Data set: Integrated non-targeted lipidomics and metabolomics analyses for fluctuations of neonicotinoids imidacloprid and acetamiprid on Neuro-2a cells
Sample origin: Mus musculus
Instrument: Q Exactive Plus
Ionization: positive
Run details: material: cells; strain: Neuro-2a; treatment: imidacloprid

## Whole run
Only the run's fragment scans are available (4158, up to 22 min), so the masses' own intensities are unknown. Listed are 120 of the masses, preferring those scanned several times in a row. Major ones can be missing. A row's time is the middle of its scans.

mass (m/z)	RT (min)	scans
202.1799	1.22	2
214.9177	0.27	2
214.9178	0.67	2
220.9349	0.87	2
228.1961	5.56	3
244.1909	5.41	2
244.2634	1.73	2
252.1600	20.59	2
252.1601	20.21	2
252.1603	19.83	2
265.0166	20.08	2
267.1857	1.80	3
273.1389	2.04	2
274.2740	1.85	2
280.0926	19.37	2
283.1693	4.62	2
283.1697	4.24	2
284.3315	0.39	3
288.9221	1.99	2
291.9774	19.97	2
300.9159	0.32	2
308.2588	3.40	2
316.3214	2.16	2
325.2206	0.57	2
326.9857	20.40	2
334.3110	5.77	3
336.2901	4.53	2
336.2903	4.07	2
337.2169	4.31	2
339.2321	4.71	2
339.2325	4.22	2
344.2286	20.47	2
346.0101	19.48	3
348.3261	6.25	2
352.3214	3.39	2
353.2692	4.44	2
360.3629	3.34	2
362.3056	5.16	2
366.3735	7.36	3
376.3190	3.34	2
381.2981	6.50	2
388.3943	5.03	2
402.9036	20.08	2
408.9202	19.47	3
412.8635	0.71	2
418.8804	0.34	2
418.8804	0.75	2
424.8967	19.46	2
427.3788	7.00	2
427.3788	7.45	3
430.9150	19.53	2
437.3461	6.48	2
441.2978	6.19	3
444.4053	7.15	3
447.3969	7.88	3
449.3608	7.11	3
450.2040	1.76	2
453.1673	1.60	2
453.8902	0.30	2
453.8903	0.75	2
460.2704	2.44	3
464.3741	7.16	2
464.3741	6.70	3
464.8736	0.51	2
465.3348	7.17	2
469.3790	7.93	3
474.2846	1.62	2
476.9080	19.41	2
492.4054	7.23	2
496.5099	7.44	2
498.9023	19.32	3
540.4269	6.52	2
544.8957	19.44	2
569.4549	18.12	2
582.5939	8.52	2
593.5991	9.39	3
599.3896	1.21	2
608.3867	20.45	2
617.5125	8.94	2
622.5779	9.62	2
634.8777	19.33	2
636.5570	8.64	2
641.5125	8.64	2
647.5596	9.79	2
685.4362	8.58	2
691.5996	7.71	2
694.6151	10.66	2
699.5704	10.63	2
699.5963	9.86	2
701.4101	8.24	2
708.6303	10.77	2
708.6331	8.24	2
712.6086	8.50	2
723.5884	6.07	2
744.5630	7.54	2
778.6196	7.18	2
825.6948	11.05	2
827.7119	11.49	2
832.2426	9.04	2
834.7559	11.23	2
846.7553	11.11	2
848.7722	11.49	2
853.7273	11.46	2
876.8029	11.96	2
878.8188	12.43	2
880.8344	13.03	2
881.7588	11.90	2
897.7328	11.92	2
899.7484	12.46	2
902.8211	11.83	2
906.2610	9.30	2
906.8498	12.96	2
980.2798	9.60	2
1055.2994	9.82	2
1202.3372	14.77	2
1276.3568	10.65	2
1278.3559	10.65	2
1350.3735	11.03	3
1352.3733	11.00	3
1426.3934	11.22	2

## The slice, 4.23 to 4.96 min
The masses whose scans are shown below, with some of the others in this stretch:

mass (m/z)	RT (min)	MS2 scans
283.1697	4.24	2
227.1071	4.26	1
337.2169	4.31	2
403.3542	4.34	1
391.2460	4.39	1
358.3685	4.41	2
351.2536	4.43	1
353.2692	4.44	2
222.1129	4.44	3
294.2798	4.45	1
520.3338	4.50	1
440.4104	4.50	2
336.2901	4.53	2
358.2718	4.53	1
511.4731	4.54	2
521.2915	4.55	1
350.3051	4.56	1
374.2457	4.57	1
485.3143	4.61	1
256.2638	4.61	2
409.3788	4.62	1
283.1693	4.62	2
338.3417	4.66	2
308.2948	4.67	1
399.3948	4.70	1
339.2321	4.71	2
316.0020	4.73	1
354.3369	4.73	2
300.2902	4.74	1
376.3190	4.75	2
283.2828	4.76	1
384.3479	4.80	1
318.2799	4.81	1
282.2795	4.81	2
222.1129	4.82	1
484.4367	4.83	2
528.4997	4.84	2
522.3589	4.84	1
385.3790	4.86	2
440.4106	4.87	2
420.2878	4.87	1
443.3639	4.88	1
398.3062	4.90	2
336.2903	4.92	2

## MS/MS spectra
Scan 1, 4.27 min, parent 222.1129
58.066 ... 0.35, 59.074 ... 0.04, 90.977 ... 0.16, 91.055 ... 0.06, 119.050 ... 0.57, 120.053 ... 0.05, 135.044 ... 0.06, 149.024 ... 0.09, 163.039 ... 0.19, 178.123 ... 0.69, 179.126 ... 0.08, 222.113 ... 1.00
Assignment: Composition C12H16NO3+; not identified further. Estimated probability 1.00.
Peaks:
  222.113 = C12H16NO3+ precursor
  178.123 = C11H16NO+ (CO2 lost)
  163.039 = C9H7O3+ (C3H9N lost)
  149.024 = C8H5O3+ (C4H11N lost)
  135.044 = C8H7O2+ (C4H9NO lost)
  119.050 = C8H7O+
  91.055 = C7H7+
  58.066 = C3H8N+
Structure candidates for C12H16NO3 [M]+, most likely first:
  C[N+](C)(C)CC(=O)c1ccc(C(=O)O)cc1 (in silico), p=0.09
  C[N+](C)(C)C(C(=O)O)C(=O)c1ccccc1 (in silico), p=0.07
  not listed, p=0.84

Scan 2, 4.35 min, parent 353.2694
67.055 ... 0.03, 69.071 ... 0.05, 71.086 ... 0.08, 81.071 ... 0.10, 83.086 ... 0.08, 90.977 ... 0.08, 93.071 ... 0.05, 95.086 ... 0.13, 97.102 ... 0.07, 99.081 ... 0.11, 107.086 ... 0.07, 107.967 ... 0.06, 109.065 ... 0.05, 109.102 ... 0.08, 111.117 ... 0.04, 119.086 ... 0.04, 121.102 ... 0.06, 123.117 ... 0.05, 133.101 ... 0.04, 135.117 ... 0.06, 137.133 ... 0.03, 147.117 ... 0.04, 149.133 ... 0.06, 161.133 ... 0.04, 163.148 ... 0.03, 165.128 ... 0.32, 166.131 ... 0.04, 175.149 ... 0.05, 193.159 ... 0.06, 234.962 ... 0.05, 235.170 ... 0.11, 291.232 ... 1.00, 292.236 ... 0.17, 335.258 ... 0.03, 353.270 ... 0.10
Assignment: Ion C21H37O4+, likely [M+H]+ of C21H36O4; structure open. Estimated probability 0.98. Likely class: Fatty Acyls.
Peaks:
  353.270 = C21H37O4+ precursor
  291.232 = C19H31O2+ (C2H6O2 lost)
  235.170 = C15H23O2+
  193.159 = C13H21O+
  175.149 = C13H19+
  165.128 = C11H17O+
  161.133 = C12H17+
  149.133 = C11H17+
  135.117 = C10H15+
  133.101 = C10H13+
  121.102 = C9H13+
  111.117 = C8H15+
  109.102 = C8H13+
  109.065 = C7H9O+
  107.086 = C8H11+
  99.081 = C6H11O+
  97.102 = C7H13+
  95.086 = C7H11+
  93.071 = C7H9+
  83.086 = C6H11+
  81.071 = C6H9+
  71.086 = C5H11+
  69.071 = C5H9+
Structure candidates for C21H36O4 [M+H]+, most likely first:
  CCCCCc1cc(C)c(CCCCCCCCC(=O)OCCO)o1 (in silico), p=0.15
  CCCCc1oc(CCCCCCCCC(=O)OCCO)c(C)c1C (in silico), p=0.03
  not listed, p=0.82

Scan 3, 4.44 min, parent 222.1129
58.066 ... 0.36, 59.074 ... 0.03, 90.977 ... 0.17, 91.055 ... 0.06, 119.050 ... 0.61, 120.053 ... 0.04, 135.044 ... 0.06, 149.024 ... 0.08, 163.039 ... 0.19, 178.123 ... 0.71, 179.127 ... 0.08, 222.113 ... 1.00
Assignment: Composition C12H16NO3+; not identified further. Estimated probability 1.00.
Peaks:
  222.113 = C12H16NO3+ precursor
  178.123 = C11H16NO+ (CO2 lost)
  163.039 = C9H7O3+ (C3H9N lost)
  149.024 = C8H5O3+ (C4H11N lost)
  135.044 = C8H7O2+ (C4H9NO lost)
  119.050 = C8H7O+
  91.055 = C7H7+
  58.066 = C3H8N+
Structure candidates for C12H16NO3 [M]+, most likely first:
  C[N+](C)(C)CC(=O)c1ccc(C(=O)O)cc1 (in silico), p=0.09
  C[N+](C)(C)C(C(=O)O)C(=O)c1ccccc1 (in silico), p=0.07
  not listed, p=0.84

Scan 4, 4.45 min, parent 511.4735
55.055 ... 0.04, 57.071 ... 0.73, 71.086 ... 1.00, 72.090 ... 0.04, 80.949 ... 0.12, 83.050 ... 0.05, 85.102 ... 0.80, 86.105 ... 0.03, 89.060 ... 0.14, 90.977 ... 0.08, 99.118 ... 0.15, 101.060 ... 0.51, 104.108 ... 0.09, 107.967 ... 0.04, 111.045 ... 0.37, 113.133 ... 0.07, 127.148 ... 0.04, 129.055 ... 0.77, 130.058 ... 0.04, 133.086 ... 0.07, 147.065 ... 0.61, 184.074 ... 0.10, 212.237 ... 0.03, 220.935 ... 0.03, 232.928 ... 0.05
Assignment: Composition C32H63O4+; not identified further. Estimated probability 0.98. Likely class: Fatty Acyls.
Peaks:
  147.065 = C6H11O4+
  129.055 = C6H9O3+
  127.148 = C9H19+
  113.133 = C8H17+
  111.045 = C6H7O2+
  101.060 = C5H9O2+
  99.118 = C7H15+
  85.102 = C6H13+
  83.050 = C5H7O+
  71.086 = C5H11+
  57.071 = C4H9+

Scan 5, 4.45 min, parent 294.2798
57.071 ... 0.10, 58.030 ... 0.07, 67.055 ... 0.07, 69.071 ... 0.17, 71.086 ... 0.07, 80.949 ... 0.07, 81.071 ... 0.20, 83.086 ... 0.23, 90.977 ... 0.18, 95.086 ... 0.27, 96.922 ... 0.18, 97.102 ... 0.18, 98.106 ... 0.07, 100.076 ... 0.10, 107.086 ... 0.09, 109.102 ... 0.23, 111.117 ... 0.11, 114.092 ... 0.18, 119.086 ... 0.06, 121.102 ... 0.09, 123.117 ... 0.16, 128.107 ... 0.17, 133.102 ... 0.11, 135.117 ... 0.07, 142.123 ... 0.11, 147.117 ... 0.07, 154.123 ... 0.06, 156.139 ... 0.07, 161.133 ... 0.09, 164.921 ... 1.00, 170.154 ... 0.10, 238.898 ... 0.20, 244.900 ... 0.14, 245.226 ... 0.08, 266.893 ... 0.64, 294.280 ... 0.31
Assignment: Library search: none. No formula scored well. By mass alone: 170.154 C10H20NO+, 135.117 C10H15+, 128.107 C7H14NO+, 121.102 C9H13+, 114.092 C6H12NO+, 111.117 C8H15+, 109.102 C8H13+, 107.086 C8H11+, 100.076 C5H10NO+, 97.102 C7H13+, 95.086 C7H11+, 83.086 C6H11+, 81.071 C6H9+, 71.086 C5H11+, 69.071 C5H9+, 67.055 C5H7+, 58.030 C2H4NO+, 57.071 C4H9+.

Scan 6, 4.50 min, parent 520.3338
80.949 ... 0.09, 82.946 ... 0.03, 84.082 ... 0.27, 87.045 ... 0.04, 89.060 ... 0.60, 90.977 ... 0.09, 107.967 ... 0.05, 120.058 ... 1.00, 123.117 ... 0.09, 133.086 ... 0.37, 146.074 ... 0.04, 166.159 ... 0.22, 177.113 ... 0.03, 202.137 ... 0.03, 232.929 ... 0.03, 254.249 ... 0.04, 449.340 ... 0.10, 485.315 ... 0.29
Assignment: Ion formula probably C22H50NO12+. Estimated probability 0.77. Likely class: Organooxygen compounds.
Peaks:
  254.249 = C16H32NO+
  166.159 = C11H20N+
  133.086 = C6H13O3+
  120.058 = C8H8O+•
  89.060 = C4H9O2+
  87.045 = C4H7O2+

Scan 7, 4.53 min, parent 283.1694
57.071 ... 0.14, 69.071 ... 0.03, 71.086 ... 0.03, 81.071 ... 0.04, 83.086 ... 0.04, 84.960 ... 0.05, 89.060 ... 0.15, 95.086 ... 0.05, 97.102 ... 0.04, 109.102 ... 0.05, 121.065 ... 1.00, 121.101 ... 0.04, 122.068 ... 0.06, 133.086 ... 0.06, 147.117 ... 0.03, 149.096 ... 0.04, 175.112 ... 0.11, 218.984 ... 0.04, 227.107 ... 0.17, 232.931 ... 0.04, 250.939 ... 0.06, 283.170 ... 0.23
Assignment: Composition C19H23O2+; not identified further. Estimated probability 0.98.
Peaks:
  283.170 = C19H23O2+ precursor
  227.107 = C15H15O2+ (C4H8 lost)
  175.112 = C12H15O+
  121.065 = C8H9O+
  109.102 = C8H13+
  95.086 = C7H11+
  83.086 = C6H11+
  57.071 = C4H9+

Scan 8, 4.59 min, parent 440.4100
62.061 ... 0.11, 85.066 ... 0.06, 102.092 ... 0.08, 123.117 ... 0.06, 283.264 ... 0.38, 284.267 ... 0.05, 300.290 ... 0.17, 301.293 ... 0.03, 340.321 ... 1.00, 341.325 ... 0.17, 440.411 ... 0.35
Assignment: Ion C27H54NO3+, likely [M+H]+ of C27H53NO3; structure open. Estimated probability 0.97. Likely class: Fatty Acyls.
Peaks:
  440.411 = C27H54NO3+ precursor
  340.321 = C21H42NO2+
  300.290 = C18H38NO2+
  283.264 = C18H35O2+
  102.092 = C5H12NO+
  85.066 = C5H9O+
  62.061 = C2H8NO+
Structure candidates for C27H53NO3 [M+H]+, most likely first:
  CCCCCCCCCCCCCCCC(=O)OCCN1C(C)(C)CC(O)CC1(C)C (in silico), p=0.20
  not listed, p=0.80

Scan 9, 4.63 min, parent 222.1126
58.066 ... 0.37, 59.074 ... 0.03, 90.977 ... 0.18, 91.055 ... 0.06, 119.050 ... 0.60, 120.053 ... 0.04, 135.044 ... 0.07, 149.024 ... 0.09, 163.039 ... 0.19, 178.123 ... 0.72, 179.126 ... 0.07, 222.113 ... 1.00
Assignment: Composition C12H16NO3+; not identified further. Estimated probability 1.00.
Peaks:
  222.113 = C12H16NO3+ precursor
  178.123 = C11H16NO+ (CO2 lost)
  163.039 = C9H7O3+ (C3H9N lost)
  149.024 = C8H5O3+ (C4H11N lost)
  135.044 = C8H7O2+ (C4H9NO lost)
  119.050 = C8H7O+
  91.055 = C7H7+
  58.066 = C3H8N+
Structure candidates for C12H16NO3 [M]+, most likely first:
  C[N+](C)(C)CC(=O)c1ccc(C(=O)O)cc1 (in silico), p=0.09
  C[N+](C)(C)C(C(=O)O)C(=O)c1ccccc1 (in silico), p=0.07
  not listed, p=0.84

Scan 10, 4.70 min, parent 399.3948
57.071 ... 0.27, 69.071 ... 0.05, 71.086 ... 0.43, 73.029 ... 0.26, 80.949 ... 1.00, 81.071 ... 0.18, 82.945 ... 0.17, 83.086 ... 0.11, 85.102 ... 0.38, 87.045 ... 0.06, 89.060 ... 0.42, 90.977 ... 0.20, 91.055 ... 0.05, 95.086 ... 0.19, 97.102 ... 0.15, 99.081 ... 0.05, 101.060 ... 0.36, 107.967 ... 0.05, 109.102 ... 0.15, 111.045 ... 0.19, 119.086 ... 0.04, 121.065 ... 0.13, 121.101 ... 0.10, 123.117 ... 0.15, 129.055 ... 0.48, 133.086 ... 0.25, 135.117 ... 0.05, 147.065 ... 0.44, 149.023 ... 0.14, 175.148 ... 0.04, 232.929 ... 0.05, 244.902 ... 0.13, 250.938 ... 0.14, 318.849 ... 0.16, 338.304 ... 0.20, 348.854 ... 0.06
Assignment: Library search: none. No formula scored well. By mass alone: 133.086 C6H13O3+, 121.101 C9H13+, 121.065 C8H9O+, 111.045 C6H7O2+, 109.102 C8H13+, 101.060 C5H9O2+, 99.081 C6H11O+, 97.102 C7H13+, 95.086 C7H11+, 89.060 C4H9O2+, 87.045 C4H7O2+, 85.102 C6H13+, 83.086 C6H11+, 81.071 C6H9+, 73.029 C3H5O2+, 71.086 C5H11+, 57.071 C4H9+. Possible markers: 133.086 (polyethylene glycol unit), 89.060 (polyethylene glycol unit).

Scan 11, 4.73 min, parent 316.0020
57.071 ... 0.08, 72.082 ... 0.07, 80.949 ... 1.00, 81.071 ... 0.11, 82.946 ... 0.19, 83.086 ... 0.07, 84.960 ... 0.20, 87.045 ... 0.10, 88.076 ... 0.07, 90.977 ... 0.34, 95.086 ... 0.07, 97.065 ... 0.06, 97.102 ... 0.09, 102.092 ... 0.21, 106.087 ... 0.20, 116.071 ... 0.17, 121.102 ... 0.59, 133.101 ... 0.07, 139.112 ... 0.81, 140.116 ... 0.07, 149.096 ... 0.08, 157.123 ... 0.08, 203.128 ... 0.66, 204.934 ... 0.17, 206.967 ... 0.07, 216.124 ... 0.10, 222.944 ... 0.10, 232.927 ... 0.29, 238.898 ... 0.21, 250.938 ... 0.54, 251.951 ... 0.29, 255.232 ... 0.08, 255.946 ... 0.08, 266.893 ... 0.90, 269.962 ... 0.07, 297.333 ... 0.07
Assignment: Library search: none. No formula scored well. By mass alone: 106.087 C4H12NO2+, 102.092 C5H12NO+, 97.102 C7H13+, 97.065 C6H9O+, 95.086 C7H11+, 88.076 C4H10NO+, 87.045 C4H7O2+, 83.086 C6H11+, 81.071 C6H9+, 72.082 C4H10N+, 57.071 C4H9+.

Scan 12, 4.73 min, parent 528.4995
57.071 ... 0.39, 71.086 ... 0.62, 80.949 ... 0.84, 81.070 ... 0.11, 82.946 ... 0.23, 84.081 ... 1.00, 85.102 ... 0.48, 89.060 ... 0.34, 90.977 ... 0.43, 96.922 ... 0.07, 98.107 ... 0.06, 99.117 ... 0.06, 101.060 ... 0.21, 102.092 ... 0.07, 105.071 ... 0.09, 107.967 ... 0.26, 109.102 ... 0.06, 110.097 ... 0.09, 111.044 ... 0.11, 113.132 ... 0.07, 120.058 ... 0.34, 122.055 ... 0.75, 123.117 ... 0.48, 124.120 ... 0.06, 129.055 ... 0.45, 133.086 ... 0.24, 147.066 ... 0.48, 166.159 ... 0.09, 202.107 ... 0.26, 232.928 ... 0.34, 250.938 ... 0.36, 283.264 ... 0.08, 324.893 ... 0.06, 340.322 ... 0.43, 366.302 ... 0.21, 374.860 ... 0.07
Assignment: Composition C32H66NO4+; not identified further. Another ion of the same compound would help confirm this. Estimated probability 0.91.
Peaks:
  340.322 = C21H42NO2+
  283.264 = C18H35O2+
  166.159 = C11H20N+
  147.066 = C6H11O4+
  129.055 = C6H9O3+
  120.058 = C8H8O+•
  113.132 = C8H17+
  111.044 = C6H7O2+
  109.102 = C8H13+
  105.071 = C8H9+
  101.060 = C5H9O2+
  99.117 = C7H15+
  85.102 = C6H13+
  81.070 = C6H9+
  71.086 = C5H11+
  57.071 = C4H9+

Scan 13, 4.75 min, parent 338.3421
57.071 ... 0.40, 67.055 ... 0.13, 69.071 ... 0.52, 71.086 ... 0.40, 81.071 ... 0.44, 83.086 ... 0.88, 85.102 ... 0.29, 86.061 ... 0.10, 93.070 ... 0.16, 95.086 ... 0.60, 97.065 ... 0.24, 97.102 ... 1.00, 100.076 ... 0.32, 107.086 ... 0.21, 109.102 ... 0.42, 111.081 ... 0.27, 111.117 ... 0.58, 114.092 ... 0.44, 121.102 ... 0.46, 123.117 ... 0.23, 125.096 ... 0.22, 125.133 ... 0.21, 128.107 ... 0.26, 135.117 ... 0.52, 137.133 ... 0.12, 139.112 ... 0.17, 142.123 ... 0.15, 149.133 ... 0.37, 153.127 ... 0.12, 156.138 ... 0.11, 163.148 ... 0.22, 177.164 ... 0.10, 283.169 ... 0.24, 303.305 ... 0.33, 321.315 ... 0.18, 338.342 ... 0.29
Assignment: Composition C22H44NO+; not identified further. Estimated probability 0.99. Likely class: Fatty Acyls.
Peaks:
  338.342 = C22H44NO+ precursor
  321.315 = C22H41O+ (NH3 lost)
  303.305 = C22H39+ (H2O + NH3 lost)
  177.164 = C13H21+
  163.148 = C12H19+
  156.138 = C9H18NO+
  153.127 = C10H17O+
  149.133 = C11H17+
  142.123 = C8H16NO+
  139.112 = C9H15O+
  137.133 = C10H17+
  135.117 = C10H15+
  128.107 = C7H14NO+
  125.133 = C9H17+
  125.096 = C8H13O+
  121.102 = C9H13+
  114.092 = C6H12NO+
  111.117 = C8H15+
  111.081 = C7H11O+
  109.102 = C8H13+
  107.086 = C8H11+
  100.076 = C5H10NO+
  97.102 = C7H13+
  97.065 = C6H9O+
  95.086 = C7H11+
  93.070 = C7H9+
  86.061 = C4H8NO+
  85.102 = C6H13+
  83.086 = C6H11+
  81.071 = C6H9+
  71.086 = C5H11+
  69.071 = C5H9+
  67.055 = C5H7+
  57.071 = C4H9+

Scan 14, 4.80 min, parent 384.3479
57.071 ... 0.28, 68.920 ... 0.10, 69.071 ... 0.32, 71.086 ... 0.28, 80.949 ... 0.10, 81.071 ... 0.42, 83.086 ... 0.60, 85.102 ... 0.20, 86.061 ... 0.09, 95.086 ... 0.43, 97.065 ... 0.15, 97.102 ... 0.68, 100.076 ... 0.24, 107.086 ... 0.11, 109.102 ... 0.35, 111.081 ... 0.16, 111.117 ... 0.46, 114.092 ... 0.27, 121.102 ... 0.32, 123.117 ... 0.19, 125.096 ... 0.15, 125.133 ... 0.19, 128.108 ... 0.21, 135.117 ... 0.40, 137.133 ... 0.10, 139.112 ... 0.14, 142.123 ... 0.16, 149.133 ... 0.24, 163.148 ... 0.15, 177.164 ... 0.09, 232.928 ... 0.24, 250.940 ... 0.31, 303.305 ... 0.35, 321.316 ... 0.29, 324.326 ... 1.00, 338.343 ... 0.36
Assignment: Composition C23H46NO3+; not identified further. Estimated probability 0.99.
Peaks:
  338.343 = C22H44NO+ (CH2O2 lost)
  324.326 = C21H42NO+ (C2H4O2 lost)
  321.316 = C22H41O+ (CH5NO2 lost)
  303.305 = C22H39+
  177.164 = C13H21+
  163.148 = C12H19+
  149.133 = C11H17+
  142.123 = C8H16NO+
  139.112 = C9H15O+
  137.133 = C10H17+
  135.117 = C10H15+
  128.108 = C7H14NO+
  125.133 = C9H17+
  125.096 = C8H13O+
  121.102 = C9H13+
  114.092 = C6H12NO+
  111.117 = C8H15+
  111.081 = C7H11O+
  109.102 = C8H13+
  107.086 = C8H11+
  100.076 = C5H10NO+
  97.102 = C7H13+
  97.065 = C6H9O+
  95.086 = C7H11+
  86.061 = C4H8NO+
  85.102 = C6H13+
  83.086 = C6H11+
  81.071 = C6H9+
  71.086 = C5H11+
  69.071 = C5H9+
  57.071 = C4H9+

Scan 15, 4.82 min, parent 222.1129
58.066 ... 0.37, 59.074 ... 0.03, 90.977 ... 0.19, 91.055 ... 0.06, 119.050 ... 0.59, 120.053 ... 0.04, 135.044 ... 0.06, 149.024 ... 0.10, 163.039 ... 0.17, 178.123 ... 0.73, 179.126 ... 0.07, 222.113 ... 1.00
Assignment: Composition C12H16NO3+; not identified further. Estimated probability 1.00.
Peaks:
  222.113 = C12H16NO3+ precursor
  178.123 = C11H16NO+ (CO2 lost)
  163.039 = C9H7O3+ (C3H9N lost)
  149.024 = C8H5O3+ (C4H11N lost)
  135.044 = C8H7O2+ (C4H9NO lost)
  119.050 = C8H7O+
  91.055 = C7H7+
  58.066 = C3H8N+
Structure candidates for C12H16NO3 [M]+, most likely first:
  C[N+](C)(C)CC(=O)c1ccc(C(=O)O)cc1 (in silico), p=0.09
  C[N+](C)(C)C(C(=O)O)C(=O)c1ccccc1 (in silico), p=0.07
  not listed, p=0.84

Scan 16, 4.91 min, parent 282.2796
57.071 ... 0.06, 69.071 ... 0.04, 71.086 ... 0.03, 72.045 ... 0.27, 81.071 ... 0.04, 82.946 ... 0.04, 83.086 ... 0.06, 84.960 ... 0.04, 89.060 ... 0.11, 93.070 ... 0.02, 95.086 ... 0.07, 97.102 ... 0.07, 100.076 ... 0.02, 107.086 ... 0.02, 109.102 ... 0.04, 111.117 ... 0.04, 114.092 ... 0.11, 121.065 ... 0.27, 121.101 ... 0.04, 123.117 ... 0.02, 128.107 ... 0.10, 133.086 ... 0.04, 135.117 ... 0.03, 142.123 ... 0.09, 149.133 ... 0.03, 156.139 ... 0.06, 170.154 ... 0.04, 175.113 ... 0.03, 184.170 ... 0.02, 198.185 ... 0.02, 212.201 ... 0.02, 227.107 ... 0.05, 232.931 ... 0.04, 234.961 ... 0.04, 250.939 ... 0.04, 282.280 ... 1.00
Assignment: Composition C18H36NO+; not identified further. Estimated probability 0.92.
Peaks:
  282.280 = C18H36NO+ precursor
  198.185 = C12H24NO+ (C6H12 lost)
  184.170 = C11H22NO+ (C7H14 lost)
  170.154 = C10H20NO+
  156.139 = C9H18NO+
  149.133 = C11H17+
  142.123 = C8H16NO+
  135.117 = C10H15+
  128.107 = C7H14NO+
  121.101 = C9H13+
  114.092 = C6H12NO+
  111.117 = C8H15+
  109.102 = C8H13+
  107.086 = C8H11+
  100.076 = C5H10NO+
  97.102 = C7H13+
  95.086 = C7H11+
  93.070 = C7H9+
  83.086 = C6H11+
  81.071 = C6H9+
  72.045 = C3H6NO+
  71.086 = C5H11+
  69.071 = C5H9+
  57.071 = C4H9+

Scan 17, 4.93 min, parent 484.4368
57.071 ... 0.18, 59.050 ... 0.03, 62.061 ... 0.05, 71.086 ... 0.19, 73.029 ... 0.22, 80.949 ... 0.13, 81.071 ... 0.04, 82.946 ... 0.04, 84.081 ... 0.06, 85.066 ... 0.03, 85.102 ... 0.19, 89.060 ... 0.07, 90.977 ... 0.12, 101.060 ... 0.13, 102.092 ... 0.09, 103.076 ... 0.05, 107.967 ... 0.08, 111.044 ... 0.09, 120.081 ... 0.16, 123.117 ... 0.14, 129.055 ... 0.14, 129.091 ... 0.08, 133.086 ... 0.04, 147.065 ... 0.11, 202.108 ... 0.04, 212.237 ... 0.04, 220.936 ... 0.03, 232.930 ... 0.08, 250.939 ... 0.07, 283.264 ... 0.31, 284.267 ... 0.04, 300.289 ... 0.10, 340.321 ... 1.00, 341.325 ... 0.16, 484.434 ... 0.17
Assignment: Ion formula probably C29H58NO4+. Estimated probability 0.59.
Peaks:
  484.434 = C29H58NO4+ precursor
  340.321 = C21H42NO2+
  283.264 = C18H35O2+
  202.108 = C9H16NO4+
  147.065 = C6H11O4+
  129.091 = C7H13O2+
  129.055 = C6H9O3+
  120.081 = C8H10N+
  111.044 = C6H7O2+
  103.076 = C5H11O2+
  102.092 = C5H12NO+
  101.060 = C5H9O2+
  85.102 = C6H13+
  84.081 = C5H10N+
  81.071 = C6H9+
  73.029 = C3H5O2+
  71.086 = C5H11+
  62.061 = C2H8NO+
  57.071 = C4H9+

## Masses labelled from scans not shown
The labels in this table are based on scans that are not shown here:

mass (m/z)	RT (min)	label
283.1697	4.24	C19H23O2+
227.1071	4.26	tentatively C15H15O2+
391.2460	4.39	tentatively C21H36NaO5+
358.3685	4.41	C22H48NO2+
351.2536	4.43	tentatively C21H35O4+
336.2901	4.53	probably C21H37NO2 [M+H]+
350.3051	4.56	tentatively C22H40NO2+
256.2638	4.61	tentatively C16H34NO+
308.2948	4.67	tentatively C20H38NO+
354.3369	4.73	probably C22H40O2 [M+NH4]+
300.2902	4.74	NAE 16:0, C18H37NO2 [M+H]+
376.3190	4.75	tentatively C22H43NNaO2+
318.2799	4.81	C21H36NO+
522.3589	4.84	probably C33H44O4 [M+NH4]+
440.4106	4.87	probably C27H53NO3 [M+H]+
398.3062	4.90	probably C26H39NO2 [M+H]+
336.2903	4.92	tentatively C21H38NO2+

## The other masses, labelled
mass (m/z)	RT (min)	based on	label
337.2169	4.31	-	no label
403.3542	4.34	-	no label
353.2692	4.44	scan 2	probably C21H36O4 [M+H]+
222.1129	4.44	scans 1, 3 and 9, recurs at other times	C12H16NO3+ (perhaps background, or a peak's tail)
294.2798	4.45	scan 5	no label
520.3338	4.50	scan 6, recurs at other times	tentatively C22H50NO12+ (perhaps background, or a peak's tail)
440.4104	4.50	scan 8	probably C27H53NO3 [M+H]+
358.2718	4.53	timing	probably [M+Na]+ of the molecule that gives 336.2901 (C21H37NO2)
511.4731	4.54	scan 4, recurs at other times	C32H63O4+ (perhaps background, or a peak's tail)
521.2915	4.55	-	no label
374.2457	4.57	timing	probably [M+K]+ of the molecule that gives 336.2901 (C21H37NO2)
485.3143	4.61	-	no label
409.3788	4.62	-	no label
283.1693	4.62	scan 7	C19H23O2+
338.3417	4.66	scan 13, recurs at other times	C22H44NO+ (perhaps background, or a peak's tail)
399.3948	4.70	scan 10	no label
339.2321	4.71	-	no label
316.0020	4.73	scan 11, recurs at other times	no label (perhaps background, or a peak's tail)
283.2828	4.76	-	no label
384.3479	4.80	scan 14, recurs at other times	C23H46NO3+ (perhaps background, or a peak's tail)
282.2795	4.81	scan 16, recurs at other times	C18H36NO+ (perhaps background, or a peak's tail)
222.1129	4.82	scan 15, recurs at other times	C12H16NO3+ (perhaps background, or a peak's tail)
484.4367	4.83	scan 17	tentatively C29H58NO4+
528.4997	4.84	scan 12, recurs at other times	probably C32H66NO4+ (perhaps background, or a peak's tail)
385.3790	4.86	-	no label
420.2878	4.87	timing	probably [M+Na]+ of the molecule that gives 398.3062 (C26H39NO2)
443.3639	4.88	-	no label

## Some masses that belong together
- At 4.53 min, 3 masses probably come from one molecule, C21H37NO2: 336.2901 [M+H]+, 358.2718 [M+Na]+ and 374.2457 [M+K]+.
- At 4.90 min, 2 masses probably come from one molecule, C26H39NO2: 398.3062 [M+H]+ and 420.2878 [M+Na]+.